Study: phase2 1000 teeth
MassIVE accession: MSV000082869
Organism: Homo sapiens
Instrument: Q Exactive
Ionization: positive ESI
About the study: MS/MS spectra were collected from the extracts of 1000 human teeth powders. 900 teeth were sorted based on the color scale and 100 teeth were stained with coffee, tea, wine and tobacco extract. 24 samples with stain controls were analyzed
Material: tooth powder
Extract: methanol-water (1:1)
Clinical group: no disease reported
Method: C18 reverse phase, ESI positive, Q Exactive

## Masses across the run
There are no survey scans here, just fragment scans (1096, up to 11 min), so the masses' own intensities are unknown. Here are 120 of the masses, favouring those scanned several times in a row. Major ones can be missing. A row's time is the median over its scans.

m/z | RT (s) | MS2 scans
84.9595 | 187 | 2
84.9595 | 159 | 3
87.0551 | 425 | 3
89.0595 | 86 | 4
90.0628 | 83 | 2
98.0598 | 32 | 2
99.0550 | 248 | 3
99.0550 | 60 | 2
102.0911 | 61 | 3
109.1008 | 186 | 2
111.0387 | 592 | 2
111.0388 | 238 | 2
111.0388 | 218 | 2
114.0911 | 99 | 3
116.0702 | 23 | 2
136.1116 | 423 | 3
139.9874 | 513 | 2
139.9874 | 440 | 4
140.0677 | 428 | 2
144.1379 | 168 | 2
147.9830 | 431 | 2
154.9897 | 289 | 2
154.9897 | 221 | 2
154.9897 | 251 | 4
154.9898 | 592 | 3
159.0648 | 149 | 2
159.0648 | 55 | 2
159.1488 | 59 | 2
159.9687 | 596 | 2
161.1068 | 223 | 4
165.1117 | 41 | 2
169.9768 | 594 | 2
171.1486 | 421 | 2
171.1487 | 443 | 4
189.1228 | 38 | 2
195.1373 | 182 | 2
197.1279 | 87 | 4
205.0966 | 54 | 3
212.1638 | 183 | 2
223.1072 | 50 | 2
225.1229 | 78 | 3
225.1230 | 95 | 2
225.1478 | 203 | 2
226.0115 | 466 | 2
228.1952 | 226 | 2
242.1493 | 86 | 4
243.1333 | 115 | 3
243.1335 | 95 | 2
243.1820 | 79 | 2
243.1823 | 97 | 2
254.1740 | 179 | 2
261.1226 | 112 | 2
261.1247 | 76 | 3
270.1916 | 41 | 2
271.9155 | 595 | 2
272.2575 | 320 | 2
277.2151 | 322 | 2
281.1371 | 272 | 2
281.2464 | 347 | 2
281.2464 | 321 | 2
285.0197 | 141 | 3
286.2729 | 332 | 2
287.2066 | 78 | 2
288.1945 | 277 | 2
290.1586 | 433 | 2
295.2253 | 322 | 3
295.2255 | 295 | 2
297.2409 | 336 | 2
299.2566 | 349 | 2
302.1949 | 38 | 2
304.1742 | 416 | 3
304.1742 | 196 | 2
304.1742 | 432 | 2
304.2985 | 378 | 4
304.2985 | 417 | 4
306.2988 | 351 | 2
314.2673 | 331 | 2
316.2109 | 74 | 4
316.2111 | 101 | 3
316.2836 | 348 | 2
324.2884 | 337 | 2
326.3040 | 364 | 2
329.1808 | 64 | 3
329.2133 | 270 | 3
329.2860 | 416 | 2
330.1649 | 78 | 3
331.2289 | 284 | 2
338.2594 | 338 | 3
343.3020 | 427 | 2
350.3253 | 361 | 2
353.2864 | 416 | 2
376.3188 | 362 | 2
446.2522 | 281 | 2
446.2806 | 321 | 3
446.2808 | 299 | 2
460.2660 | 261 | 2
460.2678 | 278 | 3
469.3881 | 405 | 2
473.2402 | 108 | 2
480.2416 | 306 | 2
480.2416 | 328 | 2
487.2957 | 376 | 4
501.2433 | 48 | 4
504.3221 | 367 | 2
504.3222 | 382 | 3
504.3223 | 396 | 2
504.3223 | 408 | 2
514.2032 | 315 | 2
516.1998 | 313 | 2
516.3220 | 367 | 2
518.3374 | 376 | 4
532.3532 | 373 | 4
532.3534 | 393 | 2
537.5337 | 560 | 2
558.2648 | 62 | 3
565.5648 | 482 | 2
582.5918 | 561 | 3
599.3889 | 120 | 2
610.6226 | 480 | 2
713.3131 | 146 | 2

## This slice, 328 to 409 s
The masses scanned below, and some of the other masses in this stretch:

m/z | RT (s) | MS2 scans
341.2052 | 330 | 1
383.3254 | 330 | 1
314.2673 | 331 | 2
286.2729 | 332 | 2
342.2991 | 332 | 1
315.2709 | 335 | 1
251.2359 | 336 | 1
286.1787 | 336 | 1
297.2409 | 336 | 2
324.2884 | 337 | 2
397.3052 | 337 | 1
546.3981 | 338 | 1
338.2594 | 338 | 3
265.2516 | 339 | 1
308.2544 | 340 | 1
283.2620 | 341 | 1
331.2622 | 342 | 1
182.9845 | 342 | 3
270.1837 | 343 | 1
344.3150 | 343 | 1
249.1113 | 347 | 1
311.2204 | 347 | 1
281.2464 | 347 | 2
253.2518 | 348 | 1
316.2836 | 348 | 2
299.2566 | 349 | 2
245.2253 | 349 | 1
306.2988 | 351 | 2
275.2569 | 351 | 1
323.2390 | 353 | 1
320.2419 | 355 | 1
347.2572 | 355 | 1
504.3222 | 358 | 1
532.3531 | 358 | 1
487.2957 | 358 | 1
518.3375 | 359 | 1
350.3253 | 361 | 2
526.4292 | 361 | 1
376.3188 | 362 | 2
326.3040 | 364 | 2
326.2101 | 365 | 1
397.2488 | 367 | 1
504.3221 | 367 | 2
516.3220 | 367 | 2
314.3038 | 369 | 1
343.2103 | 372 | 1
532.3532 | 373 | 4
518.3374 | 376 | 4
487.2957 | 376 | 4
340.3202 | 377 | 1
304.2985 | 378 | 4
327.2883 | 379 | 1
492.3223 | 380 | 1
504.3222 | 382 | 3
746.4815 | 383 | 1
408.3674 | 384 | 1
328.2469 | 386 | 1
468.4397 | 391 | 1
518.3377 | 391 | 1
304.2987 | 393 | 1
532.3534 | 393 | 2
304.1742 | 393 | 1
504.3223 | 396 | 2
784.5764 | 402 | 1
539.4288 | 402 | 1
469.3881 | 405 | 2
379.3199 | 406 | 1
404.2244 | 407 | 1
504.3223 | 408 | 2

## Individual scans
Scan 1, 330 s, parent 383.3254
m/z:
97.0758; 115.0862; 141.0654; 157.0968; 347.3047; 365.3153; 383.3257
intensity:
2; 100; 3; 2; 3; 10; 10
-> C22H43N2O3+; most likely C22H42N2O3 as [M+H]+. No structure assigned. (p = 0.94). Class: Carboxylic acids and derivatives.
Candidates for C22H42N2O3 [M+H]+, with the chance of each: CCCCCCCCCCCCCCC(O)CC(=O)NC1CCCNC1=O (in silico): 22%; something else: 78%
Peak assignments: 383.3257 = C22H43N2O3+ (precursor); 365.3153 = C22H41N2O2+ (loss of H2O); 115.0862 = C5H11N2O+

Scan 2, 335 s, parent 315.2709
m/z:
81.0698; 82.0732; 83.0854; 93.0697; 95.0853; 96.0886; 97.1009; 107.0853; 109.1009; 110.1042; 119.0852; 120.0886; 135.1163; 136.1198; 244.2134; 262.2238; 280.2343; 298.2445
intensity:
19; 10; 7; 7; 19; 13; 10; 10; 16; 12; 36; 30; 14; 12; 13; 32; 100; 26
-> Ion formula C18H36NO3+; adduct and structure open. The selected precursor is its M+1 isotope peak.

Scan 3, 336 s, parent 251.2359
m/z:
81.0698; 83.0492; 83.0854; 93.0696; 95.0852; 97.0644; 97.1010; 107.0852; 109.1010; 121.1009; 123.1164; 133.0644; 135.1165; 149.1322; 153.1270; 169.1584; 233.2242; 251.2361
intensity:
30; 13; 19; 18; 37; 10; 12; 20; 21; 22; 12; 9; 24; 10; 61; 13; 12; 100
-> Ion formula C17H31O+; adduct and structure open. (p = 1.00).
Peak assignments: 251.2361 = C17H31O+ (precursor); 169.1584 = C11H21O+ (loss of C6H10); 153.1270 = C10H17O+ (loss of C7H14); 149.1322 = C11H17+; 135.1165 = C10H15+; 123.1164 = C9H15+; 121.1009 = C9H13+; 109.1010 = C8H13+; 107.0852 = C8H11+; 97.1010 = C7H13+; 97.0644 = C6H9O+; 95.0852 = C7H11+; 93.0696 = C7H9+; 83.0854 = C6H11+; 83.0492 = C5H7O+; 81.0698 = C6H9+

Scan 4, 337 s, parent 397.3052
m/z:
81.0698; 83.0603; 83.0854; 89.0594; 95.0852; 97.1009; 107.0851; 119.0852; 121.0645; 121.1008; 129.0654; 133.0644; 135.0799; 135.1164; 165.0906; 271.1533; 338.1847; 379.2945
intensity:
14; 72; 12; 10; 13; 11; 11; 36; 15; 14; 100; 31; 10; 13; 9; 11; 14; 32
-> Ion formula probably C22H41N2O4+. (p = 0.57).
Peak assignments: 379.2945 = C22H39N2O3+ (loss of H2O); 165.0906 = C10H13O2+; 135.1164 = C10H15+; 135.0799 = C9H11O+; 133.0644 = C9H9O+; 129.0654 = C5H9N2O2+; 121.1008 = C9H13+; 121.0645 = C8H9O+; 119.0852 = C9H11+; 107.0851 = C8H11+; 97.1009 = C7H13+; 95.0852 = C7H11+; 83.0854 = C6H11+; 83.0603 = C4H7N2+; 81.0698 = C6H9+

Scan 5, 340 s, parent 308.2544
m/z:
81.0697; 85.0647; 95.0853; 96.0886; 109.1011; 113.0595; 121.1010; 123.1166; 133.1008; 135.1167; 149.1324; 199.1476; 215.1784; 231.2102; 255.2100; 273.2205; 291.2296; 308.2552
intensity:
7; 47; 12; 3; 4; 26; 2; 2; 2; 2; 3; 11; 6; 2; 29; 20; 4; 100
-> Ion formula probably C17H35NNaO2+. Another ion of the same compound would help confirm this. (p = 0.69).
Peak assignments: 308.2552 = C17H35NNaO2+ (precursor); 291.2296 = C17H32NaO2+ (loss of NH3); 231.2102 = C17H27+; 149.1324 = C11H17+; 135.1167 = C10H15+; 133.1008 = C10H13+; 123.1166 = C9H15+; 121.1010 = C9H13+; 113.0595 = C6H9O2+; 109.1011 = C8H13+; 95.0853 = C7H11+; 85.0647 = C5H9O+; 81.0697 = C6H9+

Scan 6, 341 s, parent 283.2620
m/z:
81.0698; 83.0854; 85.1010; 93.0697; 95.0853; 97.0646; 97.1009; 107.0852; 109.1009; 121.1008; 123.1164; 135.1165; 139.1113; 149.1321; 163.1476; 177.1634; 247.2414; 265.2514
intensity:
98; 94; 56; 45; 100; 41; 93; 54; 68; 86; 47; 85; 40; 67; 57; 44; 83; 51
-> C18H35O2+; most likely C18H34O2 as [M+H]+. No structure assigned. (p = 0.87). Class: Fatty Acyls.
Peak assignments: 265.2514 = C18H33O+ (loss of H2O); 247.2414 = C18H31+ (loss of 2 H2O); 149.1321 = C11H17+; 139.1113 = C9H15O+; 135.1165 = C10H15+; 123.1164 = C9H15+; 121.1008 = C9H13+; 109.1009 = C8H13+; 107.0852 = C8H11+; 97.1009 = C7H13+; 97.0646 = C6H9O+; 95.0853 = C7H11+; 93.0697 = C7H9+; 85.1010 = C6H13+; 83.0854 = C6H11+; 81.0698 = C6H9+

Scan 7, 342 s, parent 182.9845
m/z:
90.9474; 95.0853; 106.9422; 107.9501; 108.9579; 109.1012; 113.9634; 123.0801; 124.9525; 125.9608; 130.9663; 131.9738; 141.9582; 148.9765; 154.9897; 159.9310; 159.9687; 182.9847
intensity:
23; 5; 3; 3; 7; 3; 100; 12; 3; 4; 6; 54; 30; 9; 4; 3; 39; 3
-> Reads as inorganic or metal-containing ion. (p = 0.80)

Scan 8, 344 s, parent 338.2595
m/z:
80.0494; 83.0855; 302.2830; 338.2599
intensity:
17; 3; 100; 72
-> Ion formula C21H37ClN+; adduct and structure open. (p = 1.00).
Peak assignments: 338.2599 = C21H37ClN+ (precursor); 302.2830 = C21H36N+ (loss of HCl); 80.0494 = C5H6N+

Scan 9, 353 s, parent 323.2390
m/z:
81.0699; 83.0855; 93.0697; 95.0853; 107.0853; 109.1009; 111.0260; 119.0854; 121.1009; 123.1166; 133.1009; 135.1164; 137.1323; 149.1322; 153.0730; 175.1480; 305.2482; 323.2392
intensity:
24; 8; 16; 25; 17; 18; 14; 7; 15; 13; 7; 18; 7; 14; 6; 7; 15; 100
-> Fragments with one fitting formula: 149.1322 C11H17+, 137.1323 C10H17+, 135.1164 C10H15+, 133.1009 C10H13+, 123.1166 C9H15+, 121.1009 C9H13+, 119.0854 C9H11+, 109.1009 C8H13+, 107.0853 C8H11+, 95.0853 C7H11+, 93.0697 C7H9+, 83.0855 C6H11+, 81.0699 C6H9+.

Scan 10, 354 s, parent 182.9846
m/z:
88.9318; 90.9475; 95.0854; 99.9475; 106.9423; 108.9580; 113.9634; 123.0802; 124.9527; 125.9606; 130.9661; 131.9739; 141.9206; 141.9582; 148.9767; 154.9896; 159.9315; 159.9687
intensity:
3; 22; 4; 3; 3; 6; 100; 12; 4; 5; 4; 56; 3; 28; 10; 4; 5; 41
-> Reads as inorganic or metal-containing ion. (p = 0.80)

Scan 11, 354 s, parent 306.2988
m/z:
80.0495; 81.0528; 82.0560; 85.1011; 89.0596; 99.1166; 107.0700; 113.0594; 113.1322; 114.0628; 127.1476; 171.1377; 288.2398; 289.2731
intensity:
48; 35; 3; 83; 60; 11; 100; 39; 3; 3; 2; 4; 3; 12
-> Precursor loses NH3 to 289.2731. Fragments with one fitting formula: 107.0700 C4H11O3+, 99.1166 C7H15+, 89.0596 C4H9O2+, 85.1011 C6H13+, 80.0495 C5H6N+.

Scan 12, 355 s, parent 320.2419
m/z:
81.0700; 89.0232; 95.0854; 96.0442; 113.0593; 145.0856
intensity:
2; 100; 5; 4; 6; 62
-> Ion formula probably C16H34NO5+. (p = 0.80).
Peak assignments: 145.0856 = C7H13O3+; 113.0593 = C6H9O2+; 95.0854 = C7H11+; 89.0232 = C3H5O3+

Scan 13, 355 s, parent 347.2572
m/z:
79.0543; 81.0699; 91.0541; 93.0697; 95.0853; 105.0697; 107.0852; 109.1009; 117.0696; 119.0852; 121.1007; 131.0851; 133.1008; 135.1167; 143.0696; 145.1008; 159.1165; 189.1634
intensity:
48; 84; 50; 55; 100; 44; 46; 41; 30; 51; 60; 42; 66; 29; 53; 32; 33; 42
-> Ion formula C22H35O3+; adduct and structure open. (p = 0.99).
Peak assignments: 189.1634 = C14H21+; 159.1165 = C12H15+; 145.1008 = C11H13+; 143.0696 = C7H11O3+; 135.1167 = C10H15+; 133.1008 = C10H13+; 131.0851 = C10H11+; 121.1007 = C9H13+; 119.0852 = C9H11+; 117.0696 = C9H9+; 109.1009 = C8H13+; 107.0852 = C8H11+; 105.0697 = C8H9+; 95.0853 = C7H11+; 93.0697 = C7H9+; 91.0541 = C7H7+; 81.0699 = C6H9+; 79.0543 = C6H7+

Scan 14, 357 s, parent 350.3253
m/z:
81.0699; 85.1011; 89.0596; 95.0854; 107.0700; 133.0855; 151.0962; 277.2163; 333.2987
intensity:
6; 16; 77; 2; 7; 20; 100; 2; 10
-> Tentatively 2-[2-(2-tridecoxyethoxy)ethoxy]ethanol, CCCCCCCCCCCCCOCCOCCOCCO or a related isomer (C19H40O4, [M+NH4]+). (p = 0.55). Class: Organooxygen compounds.
Peak assignments: 333.2987 = C19H41O4+ (loss of NH3); 151.0962 = C6H15O4+; 107.0700 = C4H11O3+; 85.1011 = C6H13+; 81.0699 = C6H9+

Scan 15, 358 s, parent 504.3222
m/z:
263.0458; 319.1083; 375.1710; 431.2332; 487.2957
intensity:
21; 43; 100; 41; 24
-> Tentatively CC(C)(C)c1cc2c(c(C(C)(C)C)c1)OP(=O)(O)Oc1c(cc(C(C)(C)C)cc1C(C)(C)C)C2 (C29H43O4P, [M+NH4]+). (p = 0.63).
Candidates for C29H43O4P [M+NH4]+, with the chance of each: CC(C)(C)c1cc2c(c(C(C)(C)C)c1)OP(=O)(O)Oc1c(cc(C(C)(C)C)cc1C(C)(C)C)C2: 63%; something else: 37%
Peak assignments: 487.2957 = C29H44O4P+ (loss of NH3); 431.2332 = C25H36O4P+ (loss of C4H11N); 375.1710 = C21H28O4P+; 319.1083 = C17H20O4P+; 263.0458 = C13H12O4P+

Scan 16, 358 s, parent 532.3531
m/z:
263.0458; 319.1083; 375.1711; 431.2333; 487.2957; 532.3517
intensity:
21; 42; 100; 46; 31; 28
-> Precursor loses C2H7N to 487.2957. Ranked ion formulas (unconfirmed): C31H51NO4P+, score 0.42.

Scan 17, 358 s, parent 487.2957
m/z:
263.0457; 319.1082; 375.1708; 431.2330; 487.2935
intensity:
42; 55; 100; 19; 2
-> Appears at about the same time as scan 15, and together they fit one molecule, C29H43O4P, as [M+NH4]+ there and [M+H]+ here. Tentatively CC(C)(C)c1cc2c(c(C(C)(C)C)c1)OP(=O)(O)Oc1c(cc(C(C)(C)C)cc1C(C)(C)C)C2 (C29H43O4P, [M+H]+). (p = 0.54). Class: Organic phosphoric acids and derivatives.
Candidates for C29H43O4P [M+H]+, with the chance of each: CC(C)(C)c1cc2c(c(C(C)(C)C)c1)OP(=O)(O)Oc1c(cc(C(C)(C)C)cc1C(C)(C)C)C2: 54%; CC(C)(C)c1ccc2c(C(C)(C)C)c1Cc1c(C(C)(C)C)ccc(c1C(C)(C)C)OP(=O)(O)O2: 4%; COP1(=O)Oc2c(cc(C(C)(C)C)cc2C(C)(C)C)-c2cc(C(C)(C)C)cc(C(C)(C)C)c2O1: 4%; CC(C)(C)c1cc2c(c(C(C)(C)C)c1)Cc1c(cc(C(C)(C)C)cc1C(C)(C)C)OP(=O)(O)O2: 4%; something else: 34%
Peak assignments: 487.2935 = C29H44O4P+ (precursor); 431.2330 = C25H36O4P+ (loss of C4H8); 375.1708 = C21H28O4P+; 319.1082 = C17H20O4P+; 263.0457 = C13H12O4P+

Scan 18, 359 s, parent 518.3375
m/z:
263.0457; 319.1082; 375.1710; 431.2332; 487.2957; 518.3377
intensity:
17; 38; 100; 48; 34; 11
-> Precursor loses CH5N to 487.2957. Ranked ion formulas (unconfirmed): C30H49NO4P+, score 0.44.

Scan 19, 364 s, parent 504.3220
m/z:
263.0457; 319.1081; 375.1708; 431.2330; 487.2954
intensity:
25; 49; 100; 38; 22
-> Tentatively CC(C)(C)c1cc2c(c(C(C)(C)C)c1)OP(=O)(O)Oc1c(cc(C(C)(C)C)cc1C(C)(C)C)C2 (C29H43O4P, [M+NH4]+). (p = 0.63).
Candidates for C29H43O4P [M+NH4]+, with the chance of each: CC(C)(C)c1cc2c(c(C(C)(C)C)c1)OP(=O)(O)Oc1c(cc(C(C)(C)C)cc1C(C)(C)C)C2: 63%; something else: 37%
Peak assignments: 487.2954 = C29H44O4P+ (loss of NH3); 431.2330 = C25H36O4P+ (loss of C4H11N); 375.1708 = C21H28O4P+; 319.1081 = C17H20O4P+; 263.0457 = C13H12O4P+

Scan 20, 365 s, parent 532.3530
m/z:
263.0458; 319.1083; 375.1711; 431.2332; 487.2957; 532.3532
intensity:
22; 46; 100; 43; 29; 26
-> Precursor loses C2H7N to 487.2957. Ranked ion formulas (unconfirmed): C31H51NO4P+, score 0.39.

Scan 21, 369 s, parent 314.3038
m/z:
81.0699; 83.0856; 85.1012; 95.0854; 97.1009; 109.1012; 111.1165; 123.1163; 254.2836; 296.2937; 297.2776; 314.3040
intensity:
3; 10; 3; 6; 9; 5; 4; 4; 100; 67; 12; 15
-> C19H40NO2+; most likely C19H39NO2 as [M+H]+. No structure assigned. (p = 0.94). Class: Carboxylic acids and derivatives.
Candidates for C19H39NO2 [M+H]+, with the chance of each: CCCCCCCCCCCCCCC(O)C(C)NC(C)=O (in silico): 10%; something else: 90%
Peak assignments: 314.3040 = C19H40NO2+ (precursor); 297.2776 = C19H37O2+ (loss of NH3); 296.2937 = C19H38NO+ (loss of H2O); 254.2836 = C17H36N+ (loss of C2H4O2); 109.1012 = C8H13+; 97.1009 = C7H13+; 95.0854 = C7H11+; 83.0856 = C6H11+

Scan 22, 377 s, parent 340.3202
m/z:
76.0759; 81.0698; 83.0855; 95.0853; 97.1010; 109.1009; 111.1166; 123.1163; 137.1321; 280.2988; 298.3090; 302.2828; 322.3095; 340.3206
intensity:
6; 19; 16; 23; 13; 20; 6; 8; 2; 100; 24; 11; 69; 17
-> C21H42NO2+; most likely C21H41NO2 as [M+H]+. No structure assigned. (p = 0.91).
Candidates for C21H41NO2 [M+H]+, with the chance of each: N-[(E,2S,3R)-3-hydroxynonadec-5-en-2-yl]acetamide, CCCCCCCCCCCCCC=CCC(O)C(C)NC(C)=O: 18%; something else: 82%
Peak assignments: 340.3206 = C21H42NO2+ (precursor); 322.3095 = C21H40NO+ (loss of H2O); 298.3090 = C19H40NO+ (loss of C2H2O); 280.2988 = C19H38N+ (loss of C2H4O2); 123.1163 = C9H15+; 111.1166 = C8H15+; 109.1009 = C8H13+; 97.1010 = C7H13+; 95.0853 = C7H11+; 83.0855 = C6H11+; 81.0698 = C6H9+; 76.0759 = C3H10NO+

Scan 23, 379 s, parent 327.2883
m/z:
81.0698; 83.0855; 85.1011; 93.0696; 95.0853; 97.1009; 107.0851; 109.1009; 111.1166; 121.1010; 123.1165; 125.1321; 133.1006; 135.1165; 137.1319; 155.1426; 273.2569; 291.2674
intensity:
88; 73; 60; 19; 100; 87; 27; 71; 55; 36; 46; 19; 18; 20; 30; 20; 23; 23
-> Ion formula C20H39O3+; adduct and structure open. (p = 0.99).
Peak assignments: 291.2674 = C20H35O+ (loss of 2 H2O); 273.2569 = C20H33+ (loss of 3 H2O); 155.1426 = C10H19O+; 137.1319 = C10H17+; 135.1165 = C10H15+; 133.1006 = C10H13+; 125.1321 = C9H17+; 123.1165 = C9H15+; 121.1010 = C9H13+; 111.1166 = C8H15+; 109.1009 = C8H13+; 107.0851 = C8H11+; 97.1009 = C7H13+; 95.0853 = C7H11+; 93.0696 = C7H9+; 85.1011 = C6H13+; 83.0855 = C6H11+; 81.0698 = C6H9+

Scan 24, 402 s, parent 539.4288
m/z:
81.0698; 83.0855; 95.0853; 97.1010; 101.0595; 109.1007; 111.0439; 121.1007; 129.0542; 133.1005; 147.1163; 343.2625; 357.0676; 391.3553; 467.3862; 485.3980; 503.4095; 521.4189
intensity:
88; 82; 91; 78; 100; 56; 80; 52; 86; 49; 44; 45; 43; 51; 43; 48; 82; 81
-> Ion formula probably C32H59O6+. Another ion of the same compound would help confirm this. (p = 0.78).
Peak assignments: 521.4189 = C32H57O5+ (loss of H2O); 503.4095 = C32H55O4+ (loss of 2 H2O); 485.3980 = C32H53O3+ (loss of 3 H2O); 467.3862 = C32H51O2+; 391.3553 = C26H47O2+; 147.1163 = C11H15+; 133.1005 = C10H13+; 129.0542 = C6H9O3+; 121.1007 = C9H13+; 111.0439 = C6H7O2+; 109.1007 = C8H13+; 101.0595 = C5H9O2+; 97.1010 = C7H13+; 95.0853 = C7H11+; 83.0855 = C6H11+; 81.0698 = C6H9+

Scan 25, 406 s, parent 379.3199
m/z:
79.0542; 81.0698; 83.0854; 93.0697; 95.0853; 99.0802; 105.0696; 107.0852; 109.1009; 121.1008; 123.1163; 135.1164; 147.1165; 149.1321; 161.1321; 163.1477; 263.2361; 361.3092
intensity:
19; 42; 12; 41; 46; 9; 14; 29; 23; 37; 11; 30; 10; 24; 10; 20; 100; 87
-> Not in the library, but it fragments like FA 18:3;O offset by +84.0939 = +C6H12. (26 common, 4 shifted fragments) Formula C24H42O3, [M+H]+. Most simply C6H12 more (longer chain), position undetermined. The link is tentative.
Peak assignments: 361.3092 = C24H41O2+ (loss of H2O); 263.2361 = C18H31O+; 163.1477 = C12H19+; 161.1321 = C12H17+; 149.1321 = C11H17+; 147.1165 = C11H15+; 135.1164 = C10H15+; 123.1163 = C9H15+; 121.1008 = C9H13+; 109.1009 = C8H13+; 107.0852 = C8H11+; 105.0696 = C8H9+; 99.0802 = C6H11O+; 95.0853 = C7H11+; 93.0697 = C7H9+; 83.0854 = C6H11+; 81.0698 = C6H9+; 79.0542 = C6H7+

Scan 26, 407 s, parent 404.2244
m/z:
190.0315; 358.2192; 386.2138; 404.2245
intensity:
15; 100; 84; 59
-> Precursor loses H2O to 386.2138, CH2O2 to 358.2192. Ranked ion formulas (unconfirmed): C17H35NNaO8+, score 0.53; C23H34NO3S+, score 0.46. Top candidate: [M+Na]+ of C17H35NO8. If C17H35NNaO8+: assigned product ions: 386.2138 C17H33NNaO7+, 358.2192 C16H33NNaO6+, 190.0315 C4H9NNaO6+.

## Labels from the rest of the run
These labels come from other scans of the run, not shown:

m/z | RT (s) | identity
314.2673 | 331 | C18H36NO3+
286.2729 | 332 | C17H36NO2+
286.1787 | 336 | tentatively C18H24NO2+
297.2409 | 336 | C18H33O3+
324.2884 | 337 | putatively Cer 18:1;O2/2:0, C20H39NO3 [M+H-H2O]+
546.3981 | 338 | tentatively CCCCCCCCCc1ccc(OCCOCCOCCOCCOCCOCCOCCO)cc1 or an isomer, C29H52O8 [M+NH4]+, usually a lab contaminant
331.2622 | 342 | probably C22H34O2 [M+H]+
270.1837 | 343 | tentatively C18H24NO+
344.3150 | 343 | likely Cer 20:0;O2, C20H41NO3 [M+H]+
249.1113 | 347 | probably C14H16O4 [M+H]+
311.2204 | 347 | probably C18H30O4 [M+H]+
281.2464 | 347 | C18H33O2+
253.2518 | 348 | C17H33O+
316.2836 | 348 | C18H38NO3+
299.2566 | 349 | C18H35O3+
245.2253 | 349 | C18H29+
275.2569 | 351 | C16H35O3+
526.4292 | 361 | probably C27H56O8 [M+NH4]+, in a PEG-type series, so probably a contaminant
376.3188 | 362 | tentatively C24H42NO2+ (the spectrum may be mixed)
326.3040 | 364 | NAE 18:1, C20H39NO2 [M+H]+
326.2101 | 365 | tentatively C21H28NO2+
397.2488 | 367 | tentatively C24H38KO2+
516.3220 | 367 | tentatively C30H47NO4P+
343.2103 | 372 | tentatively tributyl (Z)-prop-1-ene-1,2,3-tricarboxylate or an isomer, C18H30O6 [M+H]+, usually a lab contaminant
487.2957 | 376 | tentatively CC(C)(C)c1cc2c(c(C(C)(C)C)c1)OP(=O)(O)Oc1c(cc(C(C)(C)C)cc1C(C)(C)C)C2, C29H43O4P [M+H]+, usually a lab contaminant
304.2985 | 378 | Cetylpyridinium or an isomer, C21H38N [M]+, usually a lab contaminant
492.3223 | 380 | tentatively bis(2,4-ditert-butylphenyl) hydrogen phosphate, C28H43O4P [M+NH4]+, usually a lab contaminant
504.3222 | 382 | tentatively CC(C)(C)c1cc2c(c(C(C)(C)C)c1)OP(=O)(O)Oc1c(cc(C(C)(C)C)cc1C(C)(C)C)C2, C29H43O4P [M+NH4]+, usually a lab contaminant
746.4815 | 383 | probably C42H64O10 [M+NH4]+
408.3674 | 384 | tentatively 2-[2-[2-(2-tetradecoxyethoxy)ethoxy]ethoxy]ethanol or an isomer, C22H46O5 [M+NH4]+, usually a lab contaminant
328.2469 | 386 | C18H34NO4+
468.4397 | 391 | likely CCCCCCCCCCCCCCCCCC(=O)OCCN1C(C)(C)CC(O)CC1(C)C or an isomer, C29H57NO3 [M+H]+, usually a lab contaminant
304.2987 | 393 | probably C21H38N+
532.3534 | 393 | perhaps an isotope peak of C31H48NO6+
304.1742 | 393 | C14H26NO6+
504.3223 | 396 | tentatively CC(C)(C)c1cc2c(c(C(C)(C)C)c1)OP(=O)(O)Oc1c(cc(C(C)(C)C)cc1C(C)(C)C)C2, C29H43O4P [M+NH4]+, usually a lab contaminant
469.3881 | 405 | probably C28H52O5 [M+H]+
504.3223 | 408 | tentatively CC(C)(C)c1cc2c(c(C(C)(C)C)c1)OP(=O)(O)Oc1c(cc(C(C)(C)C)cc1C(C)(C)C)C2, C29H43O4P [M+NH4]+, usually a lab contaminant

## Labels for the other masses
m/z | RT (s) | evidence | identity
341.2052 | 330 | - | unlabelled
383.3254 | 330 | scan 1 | probably C22H42N2O3 [M+H]+
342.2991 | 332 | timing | probably [M+H]+ of the molecule that gives 324.2884 (putatively Cer 18:1;O2/2:0)
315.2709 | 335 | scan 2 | perhaps an isotope peak of C18H36NO3+
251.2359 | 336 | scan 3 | C17H31O+
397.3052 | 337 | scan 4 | tentatively C22H41N2O4+
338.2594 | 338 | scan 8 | C21H37ClN+
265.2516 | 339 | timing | probably [M+H-H2O]+ of the molecule that gives 283.2620 (C18H34O2)
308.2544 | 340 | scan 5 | tentatively C17H35NNaO2+
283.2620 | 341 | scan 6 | probably C18H34O2 [M+H]+
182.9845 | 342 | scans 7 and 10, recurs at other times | probably an inorganic or metal-containing ion (perhaps background, or a peak's tail)
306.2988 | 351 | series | probably a PEG-type polymer or detergent, one of a series with steps of C2H4O
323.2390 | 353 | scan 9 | unlabelled
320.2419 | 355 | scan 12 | tentatively C16H34NO5+
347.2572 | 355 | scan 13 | C22H35O3+
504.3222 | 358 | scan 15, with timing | probably [M+NH4]+ of the molecule that gives 487.2957 (C29H43O4P), usually a lab contaminant
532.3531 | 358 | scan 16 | unlabelled
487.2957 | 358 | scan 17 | tentatively CC(C)(C)c1cc2c(c(C(C)(C)C)c1)OP(=O)(O)Oc1c(cc(C(C)(C)C)cc1C(C)(C)C)C2, C29H43O4P [M+H]+, usually a lab contaminant
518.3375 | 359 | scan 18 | unlabelled
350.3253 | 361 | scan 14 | tentatively 2-[2-(2-tridecoxyethoxy)ethoxy]ethanol or an isomer, C19H40O4 [M+NH4]+, usually a lab contaminant
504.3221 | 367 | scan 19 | tentatively CC(C)(C)c1cc2c(c(C(C)(C)C)c1)OP(=O)(O)Oc1c(cc(C(C)(C)C)cc1C(C)(C)C)C2, C29H43O4P [M+NH4]+, usually a lab contaminant
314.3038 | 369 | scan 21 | probably C19H39NO2 [M+H]+
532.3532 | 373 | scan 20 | unlabelled
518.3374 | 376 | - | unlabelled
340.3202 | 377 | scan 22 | probably C21H41NO2 [M+H]+
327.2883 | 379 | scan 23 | C20H39O3+
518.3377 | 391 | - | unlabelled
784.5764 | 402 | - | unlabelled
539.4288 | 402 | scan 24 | tentatively C32H59O6+
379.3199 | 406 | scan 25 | probably C24H42O3 [M+H]+
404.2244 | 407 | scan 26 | unlabelled

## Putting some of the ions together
- At 337 s, 2 masses probably come from one molecule, putatively Cer 18:1;O2/2:0 (C20H39NO3): 324.2884 [M+H-H2O]+ and 342.2991 [M+H]+.
- At 341 s, 2 masses probably come from one molecule, C18H34O2: 283.2620 [M+H]+ and 265.2516 [M+H-H2O]+.
- At 358 s, 2 masses probably come from one molecule, tentatively CC(C)(C)c1cc2c(c(C(C)(C)C)c1)OP(=O)(O)Oc1c(cc(C(C)(C)C)cc1C(C)(C)C)C2 (C29H43O4P), usually a lab contaminant: 487.2957 [M+H]+ and 504.3222 [M+NH4]+.